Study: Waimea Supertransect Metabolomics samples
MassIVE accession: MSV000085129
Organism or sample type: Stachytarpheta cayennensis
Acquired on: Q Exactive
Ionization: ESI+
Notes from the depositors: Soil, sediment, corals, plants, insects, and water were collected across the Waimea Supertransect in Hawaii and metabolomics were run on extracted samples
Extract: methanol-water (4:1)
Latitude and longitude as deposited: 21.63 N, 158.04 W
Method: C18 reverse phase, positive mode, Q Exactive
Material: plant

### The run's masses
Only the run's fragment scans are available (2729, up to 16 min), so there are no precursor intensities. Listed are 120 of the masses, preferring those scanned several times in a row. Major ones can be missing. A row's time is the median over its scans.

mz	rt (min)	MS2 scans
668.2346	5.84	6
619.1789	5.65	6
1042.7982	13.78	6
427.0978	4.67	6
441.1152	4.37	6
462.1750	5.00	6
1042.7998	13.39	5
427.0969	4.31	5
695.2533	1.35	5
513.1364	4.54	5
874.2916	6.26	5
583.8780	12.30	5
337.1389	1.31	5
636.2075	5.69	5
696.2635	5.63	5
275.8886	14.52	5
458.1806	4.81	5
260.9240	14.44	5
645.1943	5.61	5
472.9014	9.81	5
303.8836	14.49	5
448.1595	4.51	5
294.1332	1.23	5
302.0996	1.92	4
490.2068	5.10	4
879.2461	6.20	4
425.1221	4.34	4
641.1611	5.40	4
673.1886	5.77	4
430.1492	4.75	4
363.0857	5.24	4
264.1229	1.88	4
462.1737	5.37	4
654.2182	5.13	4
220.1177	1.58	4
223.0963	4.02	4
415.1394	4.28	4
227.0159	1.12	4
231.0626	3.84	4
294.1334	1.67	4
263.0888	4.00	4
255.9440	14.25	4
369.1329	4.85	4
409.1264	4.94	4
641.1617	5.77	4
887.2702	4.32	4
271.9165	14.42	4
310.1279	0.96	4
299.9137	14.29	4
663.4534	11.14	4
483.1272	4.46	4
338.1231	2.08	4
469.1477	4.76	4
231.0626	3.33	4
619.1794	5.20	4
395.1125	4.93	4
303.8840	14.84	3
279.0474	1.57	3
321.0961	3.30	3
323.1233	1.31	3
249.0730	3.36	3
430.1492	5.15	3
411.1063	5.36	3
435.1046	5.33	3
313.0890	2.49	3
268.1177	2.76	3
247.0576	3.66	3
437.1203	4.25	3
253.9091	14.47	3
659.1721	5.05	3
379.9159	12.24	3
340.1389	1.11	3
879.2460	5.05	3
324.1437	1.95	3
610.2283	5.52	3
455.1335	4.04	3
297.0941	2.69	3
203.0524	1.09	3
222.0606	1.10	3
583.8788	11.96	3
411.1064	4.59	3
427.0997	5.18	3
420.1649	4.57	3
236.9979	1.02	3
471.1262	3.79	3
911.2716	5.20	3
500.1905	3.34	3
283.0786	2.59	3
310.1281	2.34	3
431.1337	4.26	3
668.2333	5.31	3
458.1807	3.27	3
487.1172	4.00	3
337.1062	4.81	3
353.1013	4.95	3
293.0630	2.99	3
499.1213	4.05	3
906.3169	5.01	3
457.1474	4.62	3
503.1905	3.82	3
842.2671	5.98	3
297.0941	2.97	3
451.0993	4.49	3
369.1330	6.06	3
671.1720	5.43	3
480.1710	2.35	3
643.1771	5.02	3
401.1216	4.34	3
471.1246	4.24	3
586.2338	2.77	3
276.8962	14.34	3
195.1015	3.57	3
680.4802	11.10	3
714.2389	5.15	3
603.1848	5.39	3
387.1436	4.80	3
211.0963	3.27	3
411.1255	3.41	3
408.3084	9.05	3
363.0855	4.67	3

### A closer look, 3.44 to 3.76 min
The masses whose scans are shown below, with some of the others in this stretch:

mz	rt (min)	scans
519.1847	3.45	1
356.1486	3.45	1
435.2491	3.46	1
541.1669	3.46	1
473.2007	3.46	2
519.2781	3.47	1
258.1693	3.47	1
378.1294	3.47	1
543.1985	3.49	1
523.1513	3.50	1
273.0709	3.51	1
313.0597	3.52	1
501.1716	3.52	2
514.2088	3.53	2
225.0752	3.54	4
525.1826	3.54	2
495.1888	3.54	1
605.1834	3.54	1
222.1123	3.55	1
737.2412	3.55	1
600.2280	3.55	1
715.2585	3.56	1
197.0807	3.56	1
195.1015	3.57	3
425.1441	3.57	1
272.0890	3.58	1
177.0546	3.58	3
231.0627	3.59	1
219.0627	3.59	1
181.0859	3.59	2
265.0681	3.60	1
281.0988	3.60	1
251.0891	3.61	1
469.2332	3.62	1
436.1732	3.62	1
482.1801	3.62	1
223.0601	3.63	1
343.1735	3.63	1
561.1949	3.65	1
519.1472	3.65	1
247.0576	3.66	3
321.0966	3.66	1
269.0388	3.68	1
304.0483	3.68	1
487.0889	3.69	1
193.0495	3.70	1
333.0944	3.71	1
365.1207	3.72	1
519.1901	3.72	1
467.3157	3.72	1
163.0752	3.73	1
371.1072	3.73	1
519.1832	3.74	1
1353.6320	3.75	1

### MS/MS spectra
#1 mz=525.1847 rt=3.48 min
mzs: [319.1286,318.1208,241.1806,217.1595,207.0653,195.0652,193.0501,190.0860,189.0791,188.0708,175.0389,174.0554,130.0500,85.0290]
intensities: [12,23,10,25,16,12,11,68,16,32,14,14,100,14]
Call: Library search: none. No confident formula. Small ions: 130.0500 C5H8NO3+, 85.0290 C4H5O2+.

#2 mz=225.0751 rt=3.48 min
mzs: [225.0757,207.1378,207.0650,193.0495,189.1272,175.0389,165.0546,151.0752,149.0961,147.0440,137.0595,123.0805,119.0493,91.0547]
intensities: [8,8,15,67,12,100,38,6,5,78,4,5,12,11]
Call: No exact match. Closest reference: Asperochrin F, CC1OC(=O)c2c(ccc(O)c2O)C1O ([M+H]+ 211.0601), shifted by +14.0157 (+CH2). That gives C11H12O5 ([M+H]+). The scaffold is a hypothesis.
Assigned peaks:
  m/z 91.0547 C7H7+
  m/z 119.0493 C8H7O+
  m/z 123.0805 C8H11O+
  m/z 137.0595 C8H9O2+ (C3H4O3 lost)
  m/z 147.0440 C9H7O2+ (C2H6O3 lost)
  m/z 151.0752 C9H11O2+ (C2H2O3 lost)
  m/z 165.0546 C9H9O3+ (C2H4O2 lost)
  m/z 175.0389 C10H7O3+
  m/z 193.0495 C10H9O4+ (CH4O lost)
  m/z 207.0650 C11H11O4+ (H2O lost)
  m/z 225.0757 C11H13O5+ precursor

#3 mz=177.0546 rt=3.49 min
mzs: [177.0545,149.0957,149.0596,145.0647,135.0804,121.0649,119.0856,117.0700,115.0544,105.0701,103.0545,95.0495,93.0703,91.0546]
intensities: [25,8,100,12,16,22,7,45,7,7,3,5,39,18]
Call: Ion formula C10H9O3+; adduct and structure open. Confidence 1.00. Likely class: Benzofurans.
Assigned peaks:
  m/z 91.0546 C7H7+ (C3H2O3 lost)
  m/z 93.0703 C7H9+ (C3O3 lost)
  m/z 95.0495 C6H7O+ (C4H2O2 lost)
  m/z 105.0701 C8H9+ (C2O3 lost)
  m/z 115.0544 C9H7+ (CH2O3 lost)
  m/z 121.0649 C8H9O+ (C2O2 lost)
  m/z 149.0596 C9H9O2+ (CO lost)
  m/z 177.0545 C10H9O3+ precursor

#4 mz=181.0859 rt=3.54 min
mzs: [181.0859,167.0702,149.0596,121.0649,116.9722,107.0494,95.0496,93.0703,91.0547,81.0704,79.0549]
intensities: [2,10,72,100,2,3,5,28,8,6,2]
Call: Ion formula C10H13O3+; adduct and structure open. Confidence 1.00.
Assigned peaks:
  m/z 81.0704 C6H9+
  m/z 91.0547 C7H7+ (C3H6O3 lost)
  m/z 93.0703 C7H9+ (C3H4O3 lost)
  m/z 95.0496 C6H7O+ (C4H6O2 lost)
  m/z 121.0649 C8H9O+ (C2H4O2 lost)
  m/z 149.0596 C9H9O2+ (CH4O lost)
  m/z 167.0702 C9H11O3+ (CH2 lost)
  m/z 181.0859 C10H13O3+ precursor

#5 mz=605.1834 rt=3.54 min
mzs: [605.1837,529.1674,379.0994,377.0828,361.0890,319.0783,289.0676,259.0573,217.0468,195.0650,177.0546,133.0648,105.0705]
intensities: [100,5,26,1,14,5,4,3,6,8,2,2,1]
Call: C27H34NaO14+; most likely C27H34O14 as [M+Na]+. No structure assigned.

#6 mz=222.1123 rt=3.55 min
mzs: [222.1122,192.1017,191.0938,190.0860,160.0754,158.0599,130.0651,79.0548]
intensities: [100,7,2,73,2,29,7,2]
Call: Ion formula C12H16NO3+; adduct and structure open. Confidence 1.00.
Assigned peaks:
  m/z 130.0651 C9H8N+ (C3H8O3 lost)
  m/z 158.0599 C10H8NO+
  m/z 190.0860 C11H12NO2+ (CH4O lost)
  m/z 192.1017 C11H14NO2+ (CH2O lost)
  m/z 222.1122 C12H16NO3+ precursor

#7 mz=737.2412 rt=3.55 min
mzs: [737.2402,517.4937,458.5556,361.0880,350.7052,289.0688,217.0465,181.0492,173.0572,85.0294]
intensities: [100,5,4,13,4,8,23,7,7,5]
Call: C36H42NaO15+; most likely C36H42O15 as [M+Na]+. No structure assigned.

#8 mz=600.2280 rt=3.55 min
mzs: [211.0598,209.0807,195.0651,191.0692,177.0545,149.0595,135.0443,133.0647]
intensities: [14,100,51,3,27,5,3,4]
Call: Comes out with scan 5, and the two masses fit one molecule, C27H34O14, as [M+Na]+ there and [M+NH4]+ here. That would make the ion C27H38NO14+.
Assigned peaks:
  m/z 135.0443 C8H7O2+
  m/z 149.0595 C9H9O2+
  m/z 177.0545 C10H9O3+
  m/z 195.0651 C10H11O4+
  m/z 209.0807 C11H13O4+

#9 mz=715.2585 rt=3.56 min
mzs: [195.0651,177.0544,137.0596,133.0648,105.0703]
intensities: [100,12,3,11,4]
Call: Appears at about the same time as scan 7, and together they fit one molecule, C36H42O15, as [M+Na]+ there and [M+H]+ here. So this ion is probably C36H43O15+.
Assigned peaks:
  m/z 133.0648 C9H9O+
  m/z 177.0544 C10H9O3+
  m/z 195.0651 C10H11O4+

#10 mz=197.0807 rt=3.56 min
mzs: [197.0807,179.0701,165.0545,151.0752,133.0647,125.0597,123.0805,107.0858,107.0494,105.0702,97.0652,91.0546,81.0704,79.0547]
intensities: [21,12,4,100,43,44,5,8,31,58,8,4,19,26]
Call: C10H13O4+; most likely C10H12O4 as [M+H]+. No structure assigned. Confidence 0.82.
Assigned peaks:
  m/z 79.0547 C6H7+
  m/z 81.0704 C6H9+
  m/z 97.0652 C6H9O+
  m/z 105.0702 C8H9+ (C2H4O4 lost)
  m/z 107.0494 C7H7O+ (C3H6O3 lost)
  m/z 107.0858 C8H11+ (C2H2O4 lost)
  m/z 123.0805 C8H11O+ (C2H2O3 lost)
  m/z 125.0597 C7H9O2+ (C3H4O2 lost)
  m/z 133.0647 C9H9O+ (CH2O2 + H2O lost)
  m/z 151.0752 C9H11O2+ (CH2O2 lost)
  m/z 165.0545 C9H9O3+ (CH4O lost)
  m/z 179.0701 C10H11O3+ (H2O lost)
  m/z 197.0807 C10H13O4+ precursor

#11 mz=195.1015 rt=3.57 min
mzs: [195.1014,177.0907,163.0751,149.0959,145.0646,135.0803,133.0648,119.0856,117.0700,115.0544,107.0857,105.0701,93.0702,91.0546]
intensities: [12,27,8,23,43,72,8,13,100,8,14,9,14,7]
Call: Ion formula C11H15O3+; adduct and structure open. Confidence 1.00.
Assigned peaks:
  m/z 91.0546 C7H7+
  m/z 93.0702 C7H9+
  m/z 105.0701 C8H9+ (C3H6O3 lost)
  m/z 107.0857 C8H11+ (C3H4O3 lost)
  m/z 115.0544 C9H7+
  m/z 117.0700 C9H9+ (C2H6O3 lost)
  m/z 119.0856 C9H11+ (C2H4O3 lost)
  m/z 133.0648 C9H9O+ (C2H6O2 lost)
  m/z 135.0803 C9H11O+ (C2H4O2 lost)
  m/z 145.0646 C10H9O+
  m/z 149.0959 C10H13O+ (CH2O2 lost)
  m/z 163.0751 C10H11O2+ (CH4O lost)
  m/z 177.0907 C11H13O2+ (H2O lost)
  m/z 195.1014 C11H15O3+ precursor

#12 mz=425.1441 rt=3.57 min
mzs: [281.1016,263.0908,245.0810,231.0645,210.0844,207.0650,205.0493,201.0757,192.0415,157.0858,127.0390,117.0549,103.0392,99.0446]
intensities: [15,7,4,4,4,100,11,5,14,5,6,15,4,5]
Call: Tentative composition C20H25O10+. Confidence 0.69.
Assigned peaks:
  m/z 99.0446 C5H7O2+
  m/z 103.0392 C4H7O3+
  m/z 117.0549 C5H9O3+
  m/z 127.0390 C6H7O3+
  m/z 157.0858 C8H13O3+
  m/z 192.0415 C10H8O4+•
  m/z 201.0757 C9H13O5+
  m/z 205.0493 C11H9O4+
  m/z 207.0650 C11H11O4+
  m/z 245.0810 C14H13O4+
  m/z 281.1016 C14H17O6+

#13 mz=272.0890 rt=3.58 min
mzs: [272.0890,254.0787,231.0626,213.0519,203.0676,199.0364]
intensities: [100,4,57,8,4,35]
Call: Tentative composition C13H15NNaO4+. This ion alone may not settle the call. Confidence 0.83.
Assigned peaks:
  m/z 199.0364 C10H8NaO3+ (C3H7NO lost)
  m/z 203.0676 C10H12NaO3+ (C3H3NO lost)
  m/z 213.0519 C11H10NaO3+ (C2H5NO lost)
  m/z 231.0626 C11H12NaO4+ (C2H3N lost)
  m/z 254.0787 C13H13NNaO3+ (H2O lost)
  m/z 272.0890 C13H15NNaO4+ precursor

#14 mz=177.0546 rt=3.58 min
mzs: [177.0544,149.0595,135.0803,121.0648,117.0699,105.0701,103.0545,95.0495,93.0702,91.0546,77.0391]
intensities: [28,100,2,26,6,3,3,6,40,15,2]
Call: Ion formula C10H9O3+; adduct and structure open. Confidence 1.00.
Assigned peaks:
  m/z 91.0546 C7H7+ (C3H2O3 lost)
  m/z 93.0702 C7H9+ (C3O3 lost)
  m/z 95.0495 C6H7O+ (C4H2O2 lost)
  m/z 121.0648 C8H9O+ (C2O2 lost)
  m/z 149.0595 C9H9O2+ (CO lost)
  m/z 177.0544 C10H9O3+ precursor

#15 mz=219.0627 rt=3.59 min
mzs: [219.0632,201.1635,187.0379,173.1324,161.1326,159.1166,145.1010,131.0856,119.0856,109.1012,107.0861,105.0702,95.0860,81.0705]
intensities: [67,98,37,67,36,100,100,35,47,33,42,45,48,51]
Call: Elutes with scan 10, and the two masses fit one molecule, C10H12O4, as [M+H]+ there and [M+Na]+ here. So this ion is probably C10H12NaO4+.

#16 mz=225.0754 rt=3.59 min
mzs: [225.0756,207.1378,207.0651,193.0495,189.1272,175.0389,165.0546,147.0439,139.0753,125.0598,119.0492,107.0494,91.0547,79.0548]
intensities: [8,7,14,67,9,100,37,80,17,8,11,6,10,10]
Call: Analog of Methyl caffeate (COC(=O)C=Cc1ccc(O)c(O)c1); mass difference +30.0106, +CH2O. Formula C11H12O5, [M+H]+. Treat the relationship as a lead only.
Assigned peaks:
  m/z 79.0548 C6H7+
  m/z 91.0547 C7H7+
  m/z 107.0494 C7H7O+
  m/z 119.0492 C8H7O+
  m/z 147.0439 C9H7O2+ (C2H6O3 lost)
  m/z 165.0546 C9H9O3+ (C2H4O2 lost)
  m/z 175.0389 C10H7O3+
  m/z 193.0495 C10H9O4+ (CH4O lost)
  m/z 225.0756 C11H13O5+ precursor

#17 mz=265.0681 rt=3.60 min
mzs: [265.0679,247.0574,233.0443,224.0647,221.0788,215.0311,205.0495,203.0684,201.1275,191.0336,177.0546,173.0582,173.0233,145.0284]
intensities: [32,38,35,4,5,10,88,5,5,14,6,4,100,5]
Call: Ion formula C11H14NaO6+; adduct and structure open. This ion alone may not settle the call. Confidence 0.97.
Assigned peaks:
  m/z 145.0284 C9H5O2+
  m/z 177.0546 C10H9O3+
  m/z 191.0336 C10H7O4+
  m/z 203.0684 C10H12NaO3+ (CH2O3 lost)
  m/z 205.0495 C11H9O4+
  m/z 221.0788 C10H14NaO4+ (CO2 lost)
  m/z 247.0574 C11H12NaO5+ (H2O lost)
  m/z 265.0679 C11H14NaO6+ precursor

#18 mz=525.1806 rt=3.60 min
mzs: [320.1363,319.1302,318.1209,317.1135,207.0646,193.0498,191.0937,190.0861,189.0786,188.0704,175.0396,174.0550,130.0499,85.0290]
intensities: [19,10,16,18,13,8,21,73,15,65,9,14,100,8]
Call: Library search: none. No confident formula. Small ions: 130.0499 C5H8NO3+, 85.0290 C4H5O2+.

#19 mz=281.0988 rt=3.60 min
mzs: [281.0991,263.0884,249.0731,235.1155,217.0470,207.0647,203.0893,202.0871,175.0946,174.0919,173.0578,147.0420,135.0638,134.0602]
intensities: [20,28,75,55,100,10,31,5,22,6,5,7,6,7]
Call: Tentative composition C12H18NaO6+. A better scan would help confirm this. Confidence 0.58.
Assigned peaks:
  m/z 147.0420 C7H8NaO2+
  m/z 173.0578 C9H10NaO2+
  m/z 207.0647 C11H11O4+
  m/z 249.0731 C11H14NaO5+ (CH4O lost)
  m/z 281.0991 C12H18NaO6+ precursor

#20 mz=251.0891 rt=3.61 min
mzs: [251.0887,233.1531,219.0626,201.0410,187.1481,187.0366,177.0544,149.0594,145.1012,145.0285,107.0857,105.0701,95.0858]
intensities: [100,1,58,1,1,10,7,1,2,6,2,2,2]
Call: C11H16NaO5+; most likely C11H16O5 as [M+Na]+. No structure assigned. Confidence 0.79.
Assigned peaks:
  m/z 145.0285 C9H5O2+
  m/z 177.0544 C10H9O3+
  m/z 219.0626 C10H12NaO4+ (CH4O lost)
  m/z 251.0887 C11H16NaO5+ precursor

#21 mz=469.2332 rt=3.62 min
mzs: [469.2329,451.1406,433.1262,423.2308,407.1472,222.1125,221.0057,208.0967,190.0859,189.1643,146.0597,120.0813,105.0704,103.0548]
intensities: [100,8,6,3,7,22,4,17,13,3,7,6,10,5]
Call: Tentative composition C26H33N2O6+. Confidence 0.79.
Assigned peaks:
  m/z 103.0548 C8H7+
  m/z 105.0704 C8H9+
  m/z 120.0813 C8H10N+
  m/z 146.0597 C9H8NO+
  m/z 189.1643 C14H21+
  m/z 190.0859 C11H12NO2+
  m/z 208.0967 C11H14NO3+
  m/z 222.1125 C12H16NO3+
  m/z 469.2329 C26H33N2O6+ precursor

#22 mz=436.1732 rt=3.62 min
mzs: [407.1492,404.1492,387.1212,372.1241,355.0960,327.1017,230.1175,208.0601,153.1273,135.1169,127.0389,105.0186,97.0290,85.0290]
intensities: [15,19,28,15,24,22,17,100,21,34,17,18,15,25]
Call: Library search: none. No confident formula. Mass differences fit CH4O to 404.1492. Small ions: 153.1273 C10H17O+, 135.1169 C10H15+, 127.0389 C6H7O3+, 105.0186 C3H5O4+, 97.0290 C5H5O2+, 85.0290 C4H5O2+.

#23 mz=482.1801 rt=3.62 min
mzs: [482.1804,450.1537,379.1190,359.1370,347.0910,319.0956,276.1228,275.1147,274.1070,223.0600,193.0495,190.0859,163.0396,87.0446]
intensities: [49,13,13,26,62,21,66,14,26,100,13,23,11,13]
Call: Tentative composition C26H28NO8+. Confidence 0.70.
Assigned peaks:
  m/z 87.0446 C4H7O2+
  m/z 163.0396 C9H7O3+
  m/z 190.0859 C11H12NO2+
  m/z 193.0495 C10H9O4+
  m/z 223.0600 C11H11O5+
  m/z 274.1070 C15H16NO4+
  m/z 276.1228 C15H18NO4+
  m/z 359.1370 C19H21NO6+•
  m/z 379.1190 C22H19O6+
  m/z 482.1804 C26H28NO8+ precursor

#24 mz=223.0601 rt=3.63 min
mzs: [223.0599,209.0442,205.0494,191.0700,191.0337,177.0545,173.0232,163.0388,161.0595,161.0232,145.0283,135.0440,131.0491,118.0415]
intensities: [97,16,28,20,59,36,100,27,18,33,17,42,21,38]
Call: Ion formula C11H11O5+; adduct and structure open. Confidence 1.00.
Assigned peaks:
  m/z 118.0415 C8H6O+•
  m/z 131.0491 C9H7O+ (C2H4O4 lost)
  m/z 135.0440 C8H7O2+ (C3H4O3 lost)
  m/z 145.0283 C9H5O2+ (C2H6O3 lost)
  m/z 161.0232 C9H5O3+ (C2H6O2 lost)
  m/z 161.0595 C10H9O2+ (CH2O3 lost)
  m/z 163.0388 C9H7O3+ (C2H4O2 lost)
  m/z 177.0545 C10H9O3+ (CH2O2 lost)
  m/z 191.0337 C10H7O4+ (CH4O lost)
  m/z 205.0494 C11H9O4+ (H2O lost)
  m/z 209.0442 C10H9O5+ (CH2 lost)
  m/z 223.0599 C11H11O5+ precursor

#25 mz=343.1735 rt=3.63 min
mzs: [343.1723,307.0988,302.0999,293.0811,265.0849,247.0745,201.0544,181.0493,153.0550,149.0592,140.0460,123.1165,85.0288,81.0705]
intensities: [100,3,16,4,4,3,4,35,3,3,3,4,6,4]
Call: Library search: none. No confident formula. Small ions: 153.0550 C8H9O3+, 140.0460 C5H6N3O2+, 85.0288 C4H5O2+, 81.0705 C6H9+.

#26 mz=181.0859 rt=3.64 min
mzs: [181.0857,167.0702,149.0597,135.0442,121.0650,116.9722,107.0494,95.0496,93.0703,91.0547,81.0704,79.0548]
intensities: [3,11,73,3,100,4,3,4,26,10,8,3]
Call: Ion formula C10H13O3+; adduct and structure open. Confidence 1.00.
Assigned peaks:
  m/z 81.0704 C6H9+
  m/z 91.0547 C7H7+ (C3H6O3 lost)
  m/z 93.0703 C7H9+ (C3H4O3 lost)
  m/z 121.0650 C8H9O+ (C2H4O2 lost)
  m/z 149.0597 C9H9O2+ (CH4O lost)
  m/z 167.0702 C9H11O3+ (CH2 lost)
  m/z 181.0857 C10H13O3+ precursor

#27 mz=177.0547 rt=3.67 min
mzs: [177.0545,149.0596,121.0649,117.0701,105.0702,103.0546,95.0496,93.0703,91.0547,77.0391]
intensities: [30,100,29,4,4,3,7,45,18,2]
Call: Ion formula C10H9O3+; adduct and structure open. Confidence 1.00.
Assigned peaks:
  m/z 91.0547 C7H7+ (C3H2O3 lost)
  m/z 93.0703 C7H9+ (C3O3 lost)
  m/z 95.0496 C6H7O+ (C4H2O2 lost)
  m/z 121.0649 C8H9O+ (C2O2 lost)
  m/z 149.0596 C9H9O2+ (CO lost)
  m/z 177.0545 C10H9O3+ precursor

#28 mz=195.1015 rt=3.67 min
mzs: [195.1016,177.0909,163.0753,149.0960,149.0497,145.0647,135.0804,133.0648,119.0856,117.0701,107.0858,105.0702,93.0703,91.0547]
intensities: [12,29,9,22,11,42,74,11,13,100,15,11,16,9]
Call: Ion formula C11H15O3+; adduct and structure open. Confidence 1.00.
Assigned peaks:
  m/z 91.0547 C7H7+
  m/z 93.0703 C7H9+
  m/z 105.0702 C8H9+ (C3H6O3 lost)
  m/z 107.0858 C8H11+ (C3H4O3 lost)
  m/z 117.0701 C9H9+ (C2H6O3 lost)
  m/z 119.0856 C9H11+ (C2H4O3 lost)
  m/z 133.0648 C9H9O+ (C2H6O2 lost)
  m/z 135.0804 C9H11O+ (C2H4O2 lost)
  m/z 145.0647 C10H9O+
  m/z 149.0960 C10H13O+ (CH2O2 lost)
  m/z 163.0753 C10H11O2+ (CH4O lost)
  m/z 177.0909 C11H13O2+ (H2O lost)
  m/z 195.1016 C11H15O3+ precursor

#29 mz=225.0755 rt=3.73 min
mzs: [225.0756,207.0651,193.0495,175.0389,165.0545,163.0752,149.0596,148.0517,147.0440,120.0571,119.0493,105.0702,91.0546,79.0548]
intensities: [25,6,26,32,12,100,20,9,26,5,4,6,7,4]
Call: Ion formula C11H13O5+; adduct and structure open. Confidence 1.00.
Assigned peaks:
  m/z 91.0546 C7H7+
  m/z 105.0702 C8H9+
  m/z 119.0493 C8H7O+
  m/z 147.0440 C9H7O2+ (C2H6O3 lost)
  m/z 149.0596 C9H9O2+ (C2H4O3 lost)
  m/z 163.0752 C10H11O2+ (CH2O3 lost)
  m/z 165.0545 C9H9O3+ (C2H4O2 lost)
  m/z 175.0389 C10H7O3+
  m/z 193.0495 C10H9O4+ (CH4O lost)
  m/z 207.0651 C11H11O4+ (H2O lost)
  m/z 225.0756 C11H13O5+ precursor

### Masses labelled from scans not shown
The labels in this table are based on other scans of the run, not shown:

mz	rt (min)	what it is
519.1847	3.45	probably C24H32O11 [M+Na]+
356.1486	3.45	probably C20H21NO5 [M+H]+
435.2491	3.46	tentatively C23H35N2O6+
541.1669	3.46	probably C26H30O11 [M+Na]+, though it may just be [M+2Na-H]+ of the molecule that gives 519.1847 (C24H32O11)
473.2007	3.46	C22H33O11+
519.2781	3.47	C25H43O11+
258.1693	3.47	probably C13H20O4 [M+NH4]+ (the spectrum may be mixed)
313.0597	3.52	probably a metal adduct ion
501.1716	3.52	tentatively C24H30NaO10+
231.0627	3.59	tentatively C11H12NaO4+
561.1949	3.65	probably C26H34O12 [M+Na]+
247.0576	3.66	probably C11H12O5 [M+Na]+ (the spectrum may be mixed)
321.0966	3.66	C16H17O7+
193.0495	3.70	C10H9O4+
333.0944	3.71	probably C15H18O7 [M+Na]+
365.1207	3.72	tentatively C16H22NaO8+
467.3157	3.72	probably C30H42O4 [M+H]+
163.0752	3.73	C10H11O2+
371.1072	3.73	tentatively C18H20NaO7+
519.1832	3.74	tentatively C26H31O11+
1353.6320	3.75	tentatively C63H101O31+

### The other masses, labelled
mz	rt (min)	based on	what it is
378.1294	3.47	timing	probably [M+Na]+ of the molecule that gives 356.1486 (C20H21NO5)
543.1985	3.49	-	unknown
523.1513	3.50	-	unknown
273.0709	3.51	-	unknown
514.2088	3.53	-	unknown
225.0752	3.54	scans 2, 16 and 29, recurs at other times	probably C11H12O5 [M+H]+ (perhaps background, or a peak's tail)
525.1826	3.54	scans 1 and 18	unknown
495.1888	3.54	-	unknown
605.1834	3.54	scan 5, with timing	probably [M+Na]+ of the molecule that gives 600.2280 (C27H34O14)
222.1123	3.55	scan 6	C12H16NO3+
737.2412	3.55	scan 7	probably C36H42O15 [M+Na]+
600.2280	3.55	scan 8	probably C27H34O14 [M+NH4]+
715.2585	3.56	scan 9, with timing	probably [M+H]+ of the molecule that gives 737.2412 (C36H42O15)
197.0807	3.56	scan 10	probably C10H12O4 [M+H]+
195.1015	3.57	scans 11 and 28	C11H15O3+
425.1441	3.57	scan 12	tentatively C20H25O10+
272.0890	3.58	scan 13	tentatively C13H15NNaO4+
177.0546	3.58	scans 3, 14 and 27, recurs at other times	C10H9O3+ (perhaps background, or a peak's tail)
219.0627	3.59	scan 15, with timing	probably [M+Na]+ of the molecule that gives 197.0807 (C10H12O4)
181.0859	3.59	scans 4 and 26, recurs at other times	C10H13O3+ (perhaps background, or a peak's tail)
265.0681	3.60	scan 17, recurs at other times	probably C11H14NaO6+ (perhaps background, or a peak's tail)
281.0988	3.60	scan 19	tentatively C12H18NaO6+
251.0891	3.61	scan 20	probably C11H16O5 [M+Na]+
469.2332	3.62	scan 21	tentatively C26H33N2O6+
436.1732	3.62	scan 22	unknown
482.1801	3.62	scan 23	tentatively C26H28NO8+
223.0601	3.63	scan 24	C11H11O5+
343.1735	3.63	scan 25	unknown
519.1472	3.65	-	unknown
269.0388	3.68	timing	probably [M+2Na-H]+ of the molecule that gives 247.0576 (C11H12O5)
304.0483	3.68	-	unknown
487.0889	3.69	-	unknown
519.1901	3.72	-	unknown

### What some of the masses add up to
- At 3.45 min, 2 masses probably come from one molecule, C20H21NO5: 356.1486 [M+H]+ and 378.1294 [M+Na]+.
- At 3.55 min, 2 masses probably come from one molecule, C36H42O15: 737.2412 [M+Na]+ and 715.2585 [M+H]+.
- At 3.55 min, 2 masses probably come from one molecule, C27H34O14: 600.2280 [M+NH4]+ and 605.1834 [M+Na]+.
- At 3.56 min, 2 masses probably come from one molecule, C10H12O4: 197.0807 [M+H]+ and 219.0627 [M+Na]+.
- At 3.66 min, 2 masses probably come from one molecule, C11H12O5: 247.0576 [M+Na]+ and 269.0388 [M+2Na-H]+.